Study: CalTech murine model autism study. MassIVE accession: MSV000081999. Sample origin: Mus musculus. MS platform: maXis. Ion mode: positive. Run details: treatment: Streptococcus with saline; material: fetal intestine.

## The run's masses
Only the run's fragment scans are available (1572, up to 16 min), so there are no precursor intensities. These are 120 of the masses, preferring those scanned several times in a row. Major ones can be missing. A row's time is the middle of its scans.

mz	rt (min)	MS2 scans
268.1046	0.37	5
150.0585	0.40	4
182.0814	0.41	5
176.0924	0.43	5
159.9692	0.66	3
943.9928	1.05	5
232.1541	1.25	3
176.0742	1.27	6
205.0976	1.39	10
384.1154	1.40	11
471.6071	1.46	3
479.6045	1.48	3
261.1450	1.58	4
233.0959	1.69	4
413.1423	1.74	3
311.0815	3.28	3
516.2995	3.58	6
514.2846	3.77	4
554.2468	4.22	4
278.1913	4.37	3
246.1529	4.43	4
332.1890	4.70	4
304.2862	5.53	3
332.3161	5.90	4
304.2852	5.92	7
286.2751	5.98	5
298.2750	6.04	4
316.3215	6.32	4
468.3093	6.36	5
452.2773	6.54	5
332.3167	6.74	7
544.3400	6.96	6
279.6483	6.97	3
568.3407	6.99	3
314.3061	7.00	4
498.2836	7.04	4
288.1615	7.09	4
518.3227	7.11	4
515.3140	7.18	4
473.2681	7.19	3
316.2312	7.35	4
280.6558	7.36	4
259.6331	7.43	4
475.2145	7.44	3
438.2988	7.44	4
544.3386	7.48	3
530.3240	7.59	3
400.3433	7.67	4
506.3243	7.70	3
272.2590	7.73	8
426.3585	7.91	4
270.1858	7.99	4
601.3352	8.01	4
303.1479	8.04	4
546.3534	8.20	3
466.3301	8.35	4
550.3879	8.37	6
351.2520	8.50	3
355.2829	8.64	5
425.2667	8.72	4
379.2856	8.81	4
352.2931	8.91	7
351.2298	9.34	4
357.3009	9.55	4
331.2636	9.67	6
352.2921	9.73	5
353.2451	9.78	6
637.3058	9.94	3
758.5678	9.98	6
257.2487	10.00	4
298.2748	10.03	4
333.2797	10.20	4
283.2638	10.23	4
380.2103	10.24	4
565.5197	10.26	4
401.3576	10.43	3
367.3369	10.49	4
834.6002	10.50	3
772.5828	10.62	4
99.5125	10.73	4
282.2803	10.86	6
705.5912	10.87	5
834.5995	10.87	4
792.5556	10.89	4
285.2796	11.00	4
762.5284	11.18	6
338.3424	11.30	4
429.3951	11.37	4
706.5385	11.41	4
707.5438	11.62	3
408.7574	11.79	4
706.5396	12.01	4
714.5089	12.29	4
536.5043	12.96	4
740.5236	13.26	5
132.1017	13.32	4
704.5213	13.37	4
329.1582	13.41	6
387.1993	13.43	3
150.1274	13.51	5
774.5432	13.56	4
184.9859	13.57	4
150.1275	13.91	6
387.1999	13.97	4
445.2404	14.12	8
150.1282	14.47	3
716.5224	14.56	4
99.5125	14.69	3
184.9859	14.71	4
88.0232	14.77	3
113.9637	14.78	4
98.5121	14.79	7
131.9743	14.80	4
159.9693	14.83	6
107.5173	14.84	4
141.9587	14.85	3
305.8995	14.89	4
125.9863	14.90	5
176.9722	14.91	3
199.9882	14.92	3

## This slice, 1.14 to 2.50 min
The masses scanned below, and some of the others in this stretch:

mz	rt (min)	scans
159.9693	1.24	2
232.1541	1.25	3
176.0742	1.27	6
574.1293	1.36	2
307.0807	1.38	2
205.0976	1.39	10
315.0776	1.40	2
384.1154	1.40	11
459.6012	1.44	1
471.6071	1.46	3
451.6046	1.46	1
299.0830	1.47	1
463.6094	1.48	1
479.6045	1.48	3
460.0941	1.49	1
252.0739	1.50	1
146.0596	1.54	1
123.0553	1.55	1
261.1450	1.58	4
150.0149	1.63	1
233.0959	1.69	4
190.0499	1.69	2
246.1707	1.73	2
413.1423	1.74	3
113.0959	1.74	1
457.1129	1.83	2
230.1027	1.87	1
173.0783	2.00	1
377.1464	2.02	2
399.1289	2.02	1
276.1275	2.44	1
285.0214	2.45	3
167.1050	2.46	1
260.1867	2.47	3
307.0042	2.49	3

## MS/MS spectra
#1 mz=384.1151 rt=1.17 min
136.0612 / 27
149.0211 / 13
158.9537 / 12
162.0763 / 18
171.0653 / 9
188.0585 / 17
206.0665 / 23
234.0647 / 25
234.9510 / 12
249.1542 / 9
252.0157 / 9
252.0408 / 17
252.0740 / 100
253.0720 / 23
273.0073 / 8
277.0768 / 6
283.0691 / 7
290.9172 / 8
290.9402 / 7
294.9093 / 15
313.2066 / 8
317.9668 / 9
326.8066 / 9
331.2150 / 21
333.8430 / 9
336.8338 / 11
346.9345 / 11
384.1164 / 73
[M+H]+ of C14H17N5O8; best candidate, uncertain: S-N6-succinyladenosine, O=C(O)CC(Nc1ncnc2c1ncn2C1OC(CO)C(O)C1O)C(=O)O. Estimated probability 0.55.
Candidates for C14H17N5O8 [M+H]+, with the chance of each: S-N6-succinyladenosine, O=C(O)CC(Nc1ncnc2c1ncn2C1OC(CO)C(O)C1O)C(=O)O (0.55); other (0.45)
Peaks: 171.0653 C8H11O4+; 188.0585 C10H8N2O2+•; 252.0740 C11H12N2O5+•; 253.0720 C13H9N4O2+; 277.0768 C8H13N4O7+; 384.1164 precursor

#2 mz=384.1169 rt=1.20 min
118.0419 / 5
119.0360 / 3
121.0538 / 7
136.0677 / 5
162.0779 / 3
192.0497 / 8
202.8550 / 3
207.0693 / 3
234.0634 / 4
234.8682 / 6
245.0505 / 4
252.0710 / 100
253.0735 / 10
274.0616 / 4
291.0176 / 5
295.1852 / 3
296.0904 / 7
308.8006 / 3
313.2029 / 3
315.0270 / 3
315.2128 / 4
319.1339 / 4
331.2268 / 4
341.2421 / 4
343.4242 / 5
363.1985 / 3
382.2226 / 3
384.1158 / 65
[M+H]+ of C14H17N5O8; a weak lead is S-N6-succinyladenosine, O=C(O)CC(Nc1ncnc2c1ncn2C1OC(CO)C(O)C1O)C(=O)O or something close to it. Estimated probability 0.56.
Candidates for C14H17N5O8 [M+H]+, with the chance of each: S-N6-succinyladenosine, O=C(O)CC(Nc1ncnc2c1ncn2C1OC(CO)C(O)C1O)C(=O)O (0.45); other (0.55)
Peaks: 192.0497 C6H10NO6+; 252.0710 C8H14NO8+; 384.1158 precursor

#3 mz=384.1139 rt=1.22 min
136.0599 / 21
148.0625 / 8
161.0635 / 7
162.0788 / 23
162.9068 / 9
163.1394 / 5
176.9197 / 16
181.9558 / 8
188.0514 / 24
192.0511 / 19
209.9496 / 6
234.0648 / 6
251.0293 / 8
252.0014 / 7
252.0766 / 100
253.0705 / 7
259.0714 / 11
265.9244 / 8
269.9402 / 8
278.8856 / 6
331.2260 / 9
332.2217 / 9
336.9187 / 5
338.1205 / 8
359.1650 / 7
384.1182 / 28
Ion formula C14H18N5O8+; adduct and structure open. A better scan would help confirm this.

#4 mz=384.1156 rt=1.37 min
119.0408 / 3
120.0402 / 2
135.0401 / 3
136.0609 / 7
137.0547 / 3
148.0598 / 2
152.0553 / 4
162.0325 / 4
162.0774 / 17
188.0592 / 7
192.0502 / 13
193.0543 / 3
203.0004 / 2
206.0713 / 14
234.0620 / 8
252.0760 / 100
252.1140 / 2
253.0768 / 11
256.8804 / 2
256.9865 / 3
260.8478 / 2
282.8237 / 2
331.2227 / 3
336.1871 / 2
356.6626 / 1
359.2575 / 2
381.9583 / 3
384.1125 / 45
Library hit: S-N6-succinyladenosine; C14H17N5O8; [M+H]+; O=C(O)CC(Nc1ncnc2c1ncn2C1OC(CO)C(O)C1O)C(=O)O.
Peaks: 148.0598 C5H10NO4+; 162.0774 C7H8N5+; 192.0502 C6H10NO6+; 206.0713 C13H8N3+; 234.0620 C9H8N5O3+; 384.1125 precursor

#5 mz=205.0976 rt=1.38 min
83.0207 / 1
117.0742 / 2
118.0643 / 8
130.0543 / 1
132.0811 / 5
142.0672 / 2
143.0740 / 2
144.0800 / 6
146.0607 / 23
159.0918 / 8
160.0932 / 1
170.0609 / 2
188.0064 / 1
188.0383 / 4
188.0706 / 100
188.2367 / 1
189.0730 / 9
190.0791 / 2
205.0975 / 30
[M+H]+, C11H12N2O2, NC(Cc1c[nH]c2ccccc12)C(=O)O, Tryptophan [level 2] Ambiguous: O=C(O)CNCc1c[nH]c2ccccc12 fits too. (Organoheterocyclic compounds / Indoles and derivatives).
Peaks: 118.0643 C8H8N+ loss of C3H5NO2; 132.0811 C9H10N+ loss of C2H3NO2; 144.0800 C10H10N+ loss of CH3NO2; 146.0607 C9H8NO+ loss of C2H5NO; 159.0918 C10H11N2+ loss of CH2O2; 188.0706 C11H10NO2+ loss of NH3; 205.0975 precursor

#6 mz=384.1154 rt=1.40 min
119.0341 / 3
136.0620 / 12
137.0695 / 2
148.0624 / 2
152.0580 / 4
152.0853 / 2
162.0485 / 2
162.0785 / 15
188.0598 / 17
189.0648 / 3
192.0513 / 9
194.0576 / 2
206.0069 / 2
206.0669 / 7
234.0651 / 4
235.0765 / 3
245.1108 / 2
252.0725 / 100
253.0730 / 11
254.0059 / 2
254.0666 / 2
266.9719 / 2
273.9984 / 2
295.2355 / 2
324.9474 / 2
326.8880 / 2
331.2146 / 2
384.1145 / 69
Formula C14H17N5O8, ion [M+H]+. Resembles S-N6-succinyladenosine (O=C(O)CC(Nc1ncnc2c1ncn2C1OC(CO)C(O)C1O)C(=O)O) but not peak for peak; possibly an isomer. Belongs to Nucleosides, nucleotides, and analogues > Purine nucleosides.
Peaks: 136.0620 C5H6N5+; 148.0624 C6H6N5+; 162.0785 C9H10N2O+•; 192.0513 C7H6N5O2+; 206.0669 C8H8N5O2+; 252.0725 C9H10N5O4+; 384.1145 precursor

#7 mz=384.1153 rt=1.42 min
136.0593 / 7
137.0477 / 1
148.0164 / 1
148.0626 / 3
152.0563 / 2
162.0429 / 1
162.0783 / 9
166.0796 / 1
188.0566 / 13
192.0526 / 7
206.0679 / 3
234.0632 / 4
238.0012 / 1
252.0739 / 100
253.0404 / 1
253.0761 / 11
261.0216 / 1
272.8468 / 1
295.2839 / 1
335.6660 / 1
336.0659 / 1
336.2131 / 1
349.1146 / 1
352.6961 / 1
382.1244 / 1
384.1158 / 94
S-N6-succinyladenosine, C14H17N5O8, [M+H]+, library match (level 2). SMILES O=C(O)CC(Nc1ncnc2c1ncn2C1OC(CO)C(O)C1O)C(=O)O.
Peaks: 188.0566 C8H6N5O+; 206.0679 C8H8N5O2+; 252.0739 C11H12N2O5+•; 384.1158 precursor

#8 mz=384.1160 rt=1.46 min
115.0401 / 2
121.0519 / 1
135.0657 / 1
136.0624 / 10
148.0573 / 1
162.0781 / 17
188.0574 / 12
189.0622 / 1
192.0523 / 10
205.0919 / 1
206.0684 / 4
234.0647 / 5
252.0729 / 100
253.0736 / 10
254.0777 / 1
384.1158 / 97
[M+H]+, C14H17N5O8, c1nc(NC(CC(=O)O)C(=O)O)c2ncn(C3OC(CO)C(O)C3O)c2n1, S-N6-succinyladenosine [level 2].
Peaks: 136.0624 C5H6N5+ protonated adenine; 162.0781 C7H8N5+; 192.0523 C7H6N5O2+; 252.0729 C9H10N5O4+ (piece *n1cnc2c(NC(CC(=O)O)C(=O)O)ncnc21); 384.1158 precursor

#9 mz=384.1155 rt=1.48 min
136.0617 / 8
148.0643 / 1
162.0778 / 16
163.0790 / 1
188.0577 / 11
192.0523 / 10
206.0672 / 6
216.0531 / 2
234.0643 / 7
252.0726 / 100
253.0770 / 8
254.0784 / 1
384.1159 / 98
[M+H]+ of S-N6-succinyladenosine (C14H17N5O8); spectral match. O=C(O)CC(Nc1ncnc2c1ncn2C1OC(CO)C(O)C1O)C(=O)O. Belongs to Nucleosides, nucleotides, and analogues > Purine nucleosides.
Peaks: 136.0617 C5H6N5+ protonated adenine; 162.0778 C7H8N5+; 188.0577 C10H8N2O2+•; 192.0523 C7H6N5O2+; 206.0672 C8H8N5O2+; 252.0726 C9H10N5O4+ (piece *n1cnc2c(NC(CC(=O)O)C(=O)O)ncnc21); 384.1159 precursor

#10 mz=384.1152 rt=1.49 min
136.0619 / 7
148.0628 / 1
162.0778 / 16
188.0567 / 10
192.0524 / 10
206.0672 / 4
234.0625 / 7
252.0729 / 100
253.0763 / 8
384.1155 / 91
Level 2: S-N6-succinyladenosine | C14H17N5O8 | [M+H]+ | O=C(O)CC(Nc1ncnc2c1ncn2C1OC(CO)C(O)C1O)C(=O)O. Belongs to Purine nucleosides.
Peaks: 136.0619 C5H6N5+ protonated adenine; 162.0778 C7H8N5+; 188.0567 C8H6N5O+; 192.0524 C9H8N2O3+•; 206.0672 C8H8N5O2+; 234.0625 C9H8N5O3+; 252.0729 C9H10N5O4+ (piece *n1cnc2c(NC(CC(=O)O)C(=O)O)ncnc21); 384.1155 precursor

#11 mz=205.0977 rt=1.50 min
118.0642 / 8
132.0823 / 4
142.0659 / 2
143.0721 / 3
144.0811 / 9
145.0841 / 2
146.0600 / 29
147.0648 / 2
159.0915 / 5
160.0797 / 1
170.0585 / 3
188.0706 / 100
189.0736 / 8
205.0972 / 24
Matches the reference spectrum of Tryptophan. Formula C11H12N2O2, ion [M+H]+, structure NC(Cc1c[nH]c2ccccc12)C(=O)O. The isomer O=C(O)CNCc1c[nH]c2ccccc12 fits about as well.
Peaks: 118.0642 C8H8N+ loss of C3H5NO2; 142.0659 C10H8N+ loss of CH5NO2; 144.0811 C10H10N+ loss of CH3NO2; 146.0600 C9H8NO+ loss of C2H5NO; 159.0915 C10H11N2+ loss of CH2O2; 188.0706 C11H10NO2+ loss of NH3; 205.0972 precursor

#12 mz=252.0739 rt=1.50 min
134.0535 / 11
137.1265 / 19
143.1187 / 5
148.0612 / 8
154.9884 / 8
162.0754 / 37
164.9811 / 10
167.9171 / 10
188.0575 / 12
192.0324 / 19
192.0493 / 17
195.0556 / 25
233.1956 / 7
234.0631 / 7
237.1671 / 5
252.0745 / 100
Precursor loses H2O to 234.0631, CH2O2 + H2O to 188.0575.

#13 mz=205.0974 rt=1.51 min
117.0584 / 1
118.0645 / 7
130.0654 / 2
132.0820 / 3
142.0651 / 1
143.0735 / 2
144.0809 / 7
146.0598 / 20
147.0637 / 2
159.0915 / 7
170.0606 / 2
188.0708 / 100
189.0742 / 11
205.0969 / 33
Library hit: Tryptophan; C11H12N2O2; [M+H]+; NC(Cc1c[nH]c2ccccc12)C(=O)O. Could also be O=C(O)CNCc1c[nH]c2ccccc12.
Peaks: 118.0645 C8H8N+ loss of C3H5NO2; 144.0809 C10H10N+ loss of CH3NO2; 146.0598 C9H8NO+ loss of C2H5NO; 159.0915 C10H11N2+ loss of CH2O2; 170.0606 C11H8NO+ loss of H2O + NH3; 188.0708 C11H10NO2+ loss of NH3; 205.0969 precursor

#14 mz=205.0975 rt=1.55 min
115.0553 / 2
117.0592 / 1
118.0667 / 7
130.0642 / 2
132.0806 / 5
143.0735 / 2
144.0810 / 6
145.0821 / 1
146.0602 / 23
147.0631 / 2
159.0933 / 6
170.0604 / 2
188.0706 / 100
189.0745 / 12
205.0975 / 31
Neutral formula C11H12N2O2 ([M+H]+); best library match Tryptophan, SMILES OC(=O)C(N)Cc1c[nH]c2ccccc12. Could also be O=C(O)CNCc1c[nH]c2ccccc12.
Peaks: 132.0806 C9H10N+ loss of C2H3NO2; 144.0810 C10H10N+ loss of CH3NO2; 146.0602 C9H8NO+ loss of C2H5NO; 170.0604 C11H8NO+ loss of H2O + NH3; 188.0706 C11H10NO2+ loss of NH3; 205.0975 precursor

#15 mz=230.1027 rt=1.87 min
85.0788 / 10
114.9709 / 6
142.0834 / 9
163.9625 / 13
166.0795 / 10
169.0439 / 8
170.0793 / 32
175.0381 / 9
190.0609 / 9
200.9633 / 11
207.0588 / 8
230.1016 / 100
Best ion formula, uncertain: C10H16NO5+. A better scan would help confirm this.

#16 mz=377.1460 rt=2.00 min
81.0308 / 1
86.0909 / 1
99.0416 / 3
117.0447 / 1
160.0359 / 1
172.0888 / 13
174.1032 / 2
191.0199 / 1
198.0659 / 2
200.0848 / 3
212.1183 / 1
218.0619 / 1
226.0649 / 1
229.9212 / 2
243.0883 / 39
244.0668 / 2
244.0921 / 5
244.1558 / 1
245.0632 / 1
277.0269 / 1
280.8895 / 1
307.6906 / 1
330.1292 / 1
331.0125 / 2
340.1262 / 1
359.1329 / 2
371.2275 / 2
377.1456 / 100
Formula C17H20N4O6, ion [M+H]+. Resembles Riboflavin (Cc1cc2nc3c(=O)[nH]c(=O)nc-3n(CC(O)C(O)C(O)CO)c2cc1C) but not peak for peak; possibly an isomer.
Peaks: 172.0888 C12H12O+•; 198.0659 C11H8N3O+; 243.0883 C12H11N4O2+; 377.1456 precursor

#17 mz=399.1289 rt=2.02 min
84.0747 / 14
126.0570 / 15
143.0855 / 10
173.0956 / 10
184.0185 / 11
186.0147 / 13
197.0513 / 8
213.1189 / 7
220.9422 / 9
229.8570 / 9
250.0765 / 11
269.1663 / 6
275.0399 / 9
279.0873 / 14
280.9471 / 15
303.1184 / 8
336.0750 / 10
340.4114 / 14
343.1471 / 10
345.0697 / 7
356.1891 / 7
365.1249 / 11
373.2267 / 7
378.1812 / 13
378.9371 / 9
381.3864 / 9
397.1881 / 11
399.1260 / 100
Elutes with scan 16, and together they fit one molecule, C17H20N4O6, as [M+H]+ there and [M+Na]+ here. So this ion is probably C17H20N4NaO6+.

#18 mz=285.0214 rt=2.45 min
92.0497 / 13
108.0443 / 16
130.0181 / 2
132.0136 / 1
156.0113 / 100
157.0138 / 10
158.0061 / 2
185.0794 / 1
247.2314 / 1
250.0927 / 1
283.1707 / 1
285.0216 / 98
C10H9ClN4O2S, seen as [M+H]+; assigned to Sulfachloropyridazine, Nc1ccc(S(=O)(=O)Nc2ccc(Cl)nn2)cc1. Estimated probability 0.91. Likely class: Benzene and substituted derivatives.
Candidates for C10H9ClN4O2S [M+H]+, with the chance of each: Sulfachloropyridazine, Nc1ccc(S(=O)(=O)Nc2ccc(Cl)nn2)cc1 (0.91); Sulfaclozine, Nc1ccc(S(=O)(=O)Nc2cncc(Cl)n2)cc1 (0.04); other (0.05)
Peaks: 92.0497 C6H6N+ (piece *c1ccc(N)cc1); 108.0443 C6H6NO+; 156.0113 C6H6NO2S+ (piece *S(=O)(=O)c1ccc(N)cc1); 285.0216 precursor

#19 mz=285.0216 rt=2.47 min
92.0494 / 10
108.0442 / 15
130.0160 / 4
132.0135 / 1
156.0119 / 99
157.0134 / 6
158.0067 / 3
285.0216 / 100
C10H9ClN4O2S, seen as [M+H]+; assigned to Sulfachloropyridazine, Nc1ccc(S(=O)(=O)Nc2ccc(Cl)nn2)cc1. Estimated probability 0.91. Likely class: Benzene and substituted derivatives.
Candidates for C10H9ClN4O2S [M+H]+, with the chance of each: Sulfachloropyridazine, Nc1ccc(S(=O)(=O)Nc2ccc(Cl)nn2)cc1 (0.91); Sulfaclozine, Nc1ccc(S(=O)(=O)Nc2cncc(Cl)n2)cc1 (0.04); other (0.05)
Peaks: 92.0494 C6H6N+ (piece *c1ccc(N)cc1); 108.0442 C6H6NO+; 156.0119 C6H6NO2S+ (piece *S(=O)(=O)c1ccc(N)cc1); 285.0216 precursor

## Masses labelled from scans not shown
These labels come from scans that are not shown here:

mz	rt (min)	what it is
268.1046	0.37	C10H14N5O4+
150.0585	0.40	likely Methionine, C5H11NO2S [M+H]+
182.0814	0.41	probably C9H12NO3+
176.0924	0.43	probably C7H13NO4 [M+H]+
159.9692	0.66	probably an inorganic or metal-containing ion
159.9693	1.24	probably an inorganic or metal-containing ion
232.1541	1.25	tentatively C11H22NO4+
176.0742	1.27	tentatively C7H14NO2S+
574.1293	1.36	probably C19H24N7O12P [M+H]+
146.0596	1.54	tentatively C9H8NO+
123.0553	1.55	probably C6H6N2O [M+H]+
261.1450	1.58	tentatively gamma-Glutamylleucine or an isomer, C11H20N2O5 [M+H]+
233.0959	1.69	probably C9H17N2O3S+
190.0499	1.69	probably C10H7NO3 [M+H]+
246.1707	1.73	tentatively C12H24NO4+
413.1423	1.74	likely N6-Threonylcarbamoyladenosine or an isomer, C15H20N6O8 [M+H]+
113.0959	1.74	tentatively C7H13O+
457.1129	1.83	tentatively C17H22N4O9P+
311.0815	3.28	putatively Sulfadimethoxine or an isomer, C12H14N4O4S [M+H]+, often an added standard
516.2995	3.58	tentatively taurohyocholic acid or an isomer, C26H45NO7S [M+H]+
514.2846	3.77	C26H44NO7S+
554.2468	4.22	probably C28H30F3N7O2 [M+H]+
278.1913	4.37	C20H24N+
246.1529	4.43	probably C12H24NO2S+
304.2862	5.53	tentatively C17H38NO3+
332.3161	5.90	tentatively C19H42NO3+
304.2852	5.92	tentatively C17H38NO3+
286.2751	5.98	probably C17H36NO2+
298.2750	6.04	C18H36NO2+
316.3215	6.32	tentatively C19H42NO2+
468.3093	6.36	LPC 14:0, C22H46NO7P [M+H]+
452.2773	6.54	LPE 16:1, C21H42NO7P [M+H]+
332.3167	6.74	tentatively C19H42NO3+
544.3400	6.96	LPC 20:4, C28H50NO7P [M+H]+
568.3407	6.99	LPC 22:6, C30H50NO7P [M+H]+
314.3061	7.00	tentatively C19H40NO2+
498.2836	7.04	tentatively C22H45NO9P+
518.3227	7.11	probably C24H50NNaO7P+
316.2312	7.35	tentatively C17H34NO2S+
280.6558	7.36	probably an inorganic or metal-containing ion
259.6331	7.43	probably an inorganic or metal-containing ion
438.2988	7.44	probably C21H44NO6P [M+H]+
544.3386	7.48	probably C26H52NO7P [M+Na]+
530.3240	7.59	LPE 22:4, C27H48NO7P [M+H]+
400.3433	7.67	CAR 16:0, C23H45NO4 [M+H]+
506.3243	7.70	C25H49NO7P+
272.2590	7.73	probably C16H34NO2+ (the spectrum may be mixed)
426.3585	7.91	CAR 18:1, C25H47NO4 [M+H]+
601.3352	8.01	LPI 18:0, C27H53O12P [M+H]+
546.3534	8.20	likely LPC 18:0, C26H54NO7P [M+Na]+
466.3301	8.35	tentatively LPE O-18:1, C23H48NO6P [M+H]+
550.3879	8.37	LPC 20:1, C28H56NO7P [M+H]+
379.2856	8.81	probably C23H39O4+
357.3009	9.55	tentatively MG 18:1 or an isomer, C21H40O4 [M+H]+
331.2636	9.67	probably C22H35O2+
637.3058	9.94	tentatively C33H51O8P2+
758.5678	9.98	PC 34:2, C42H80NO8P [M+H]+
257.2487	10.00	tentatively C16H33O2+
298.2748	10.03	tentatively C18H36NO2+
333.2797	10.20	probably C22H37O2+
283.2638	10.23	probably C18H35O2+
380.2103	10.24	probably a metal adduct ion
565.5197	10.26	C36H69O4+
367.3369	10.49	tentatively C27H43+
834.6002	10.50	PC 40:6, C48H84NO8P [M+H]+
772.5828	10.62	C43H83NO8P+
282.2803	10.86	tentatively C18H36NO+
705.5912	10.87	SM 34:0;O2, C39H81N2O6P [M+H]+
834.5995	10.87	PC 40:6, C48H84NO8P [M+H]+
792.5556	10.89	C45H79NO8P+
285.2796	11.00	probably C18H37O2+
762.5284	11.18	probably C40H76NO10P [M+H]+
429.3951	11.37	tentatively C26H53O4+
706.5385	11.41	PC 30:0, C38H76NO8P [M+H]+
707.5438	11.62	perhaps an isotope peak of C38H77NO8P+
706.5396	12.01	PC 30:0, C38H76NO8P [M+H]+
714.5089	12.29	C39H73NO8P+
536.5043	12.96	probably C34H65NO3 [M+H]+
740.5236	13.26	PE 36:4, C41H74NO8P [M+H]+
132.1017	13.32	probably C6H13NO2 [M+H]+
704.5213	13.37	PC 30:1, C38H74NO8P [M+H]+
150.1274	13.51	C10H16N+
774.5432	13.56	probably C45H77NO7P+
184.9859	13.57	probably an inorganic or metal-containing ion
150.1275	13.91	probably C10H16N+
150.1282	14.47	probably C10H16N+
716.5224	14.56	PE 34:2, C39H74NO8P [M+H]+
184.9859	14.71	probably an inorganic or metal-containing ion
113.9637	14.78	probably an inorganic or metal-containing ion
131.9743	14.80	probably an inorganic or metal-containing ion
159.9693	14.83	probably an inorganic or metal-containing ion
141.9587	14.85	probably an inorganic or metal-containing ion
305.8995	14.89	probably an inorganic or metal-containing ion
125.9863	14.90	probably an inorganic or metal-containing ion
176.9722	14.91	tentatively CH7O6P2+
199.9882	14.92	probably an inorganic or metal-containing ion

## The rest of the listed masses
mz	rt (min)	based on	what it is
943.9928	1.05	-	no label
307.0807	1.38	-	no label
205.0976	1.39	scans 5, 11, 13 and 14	putatively Tryptophan or an isomer, C11H12N2O2 [M+H]+
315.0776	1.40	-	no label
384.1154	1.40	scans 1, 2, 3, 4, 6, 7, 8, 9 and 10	putatively S-N6-succinyladenosine, C14H17N5O8 [M+H]+
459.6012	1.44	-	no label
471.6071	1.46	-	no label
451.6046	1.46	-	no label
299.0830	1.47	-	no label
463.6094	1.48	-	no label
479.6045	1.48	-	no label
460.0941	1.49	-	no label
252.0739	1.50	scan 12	no label
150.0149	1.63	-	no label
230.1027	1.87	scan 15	tentatively C10H16NO5+
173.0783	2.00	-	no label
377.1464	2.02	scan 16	tentatively Riboflavin or an isomer, C17H20N4O6 [M+H]+
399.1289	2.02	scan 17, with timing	probably [M+Na]+ of the molecule that gives 377.1464 (tentatively Riboflavin or an isomer)
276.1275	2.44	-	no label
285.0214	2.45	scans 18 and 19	Sulfachloropyridazine, C10H9ClN4O2S [M+H]+, often an added standard
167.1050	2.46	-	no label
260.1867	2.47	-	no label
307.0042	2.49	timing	probably [M+Na]+ of the molecule that gives 285.0214 (Sulfachloropyridazine), often an added standard
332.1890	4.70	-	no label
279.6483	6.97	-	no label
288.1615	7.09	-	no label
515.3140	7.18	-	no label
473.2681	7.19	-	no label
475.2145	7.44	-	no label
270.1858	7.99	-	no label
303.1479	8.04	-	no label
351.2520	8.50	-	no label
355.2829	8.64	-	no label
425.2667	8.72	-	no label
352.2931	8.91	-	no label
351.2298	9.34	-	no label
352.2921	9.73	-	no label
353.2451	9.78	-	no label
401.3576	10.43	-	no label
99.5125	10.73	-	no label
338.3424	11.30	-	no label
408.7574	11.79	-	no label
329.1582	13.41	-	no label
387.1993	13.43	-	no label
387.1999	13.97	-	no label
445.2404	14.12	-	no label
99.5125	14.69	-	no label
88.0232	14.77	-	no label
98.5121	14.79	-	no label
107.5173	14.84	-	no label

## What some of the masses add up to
- At 2.02 min, 2 masses probably come from one molecule, tentatively Riboflavin or an isomer (C17H20N4O6): 377.1464 [M+H]+ and 399.1289 [M+Na]+.
- At 2.45 min, 2 masses probably come from one molecule, Sulfachloropyridazine (C10H9ClN4O2S), often an added standard: 285.0214 [M+H]+ and 307.0042 [M+Na]+.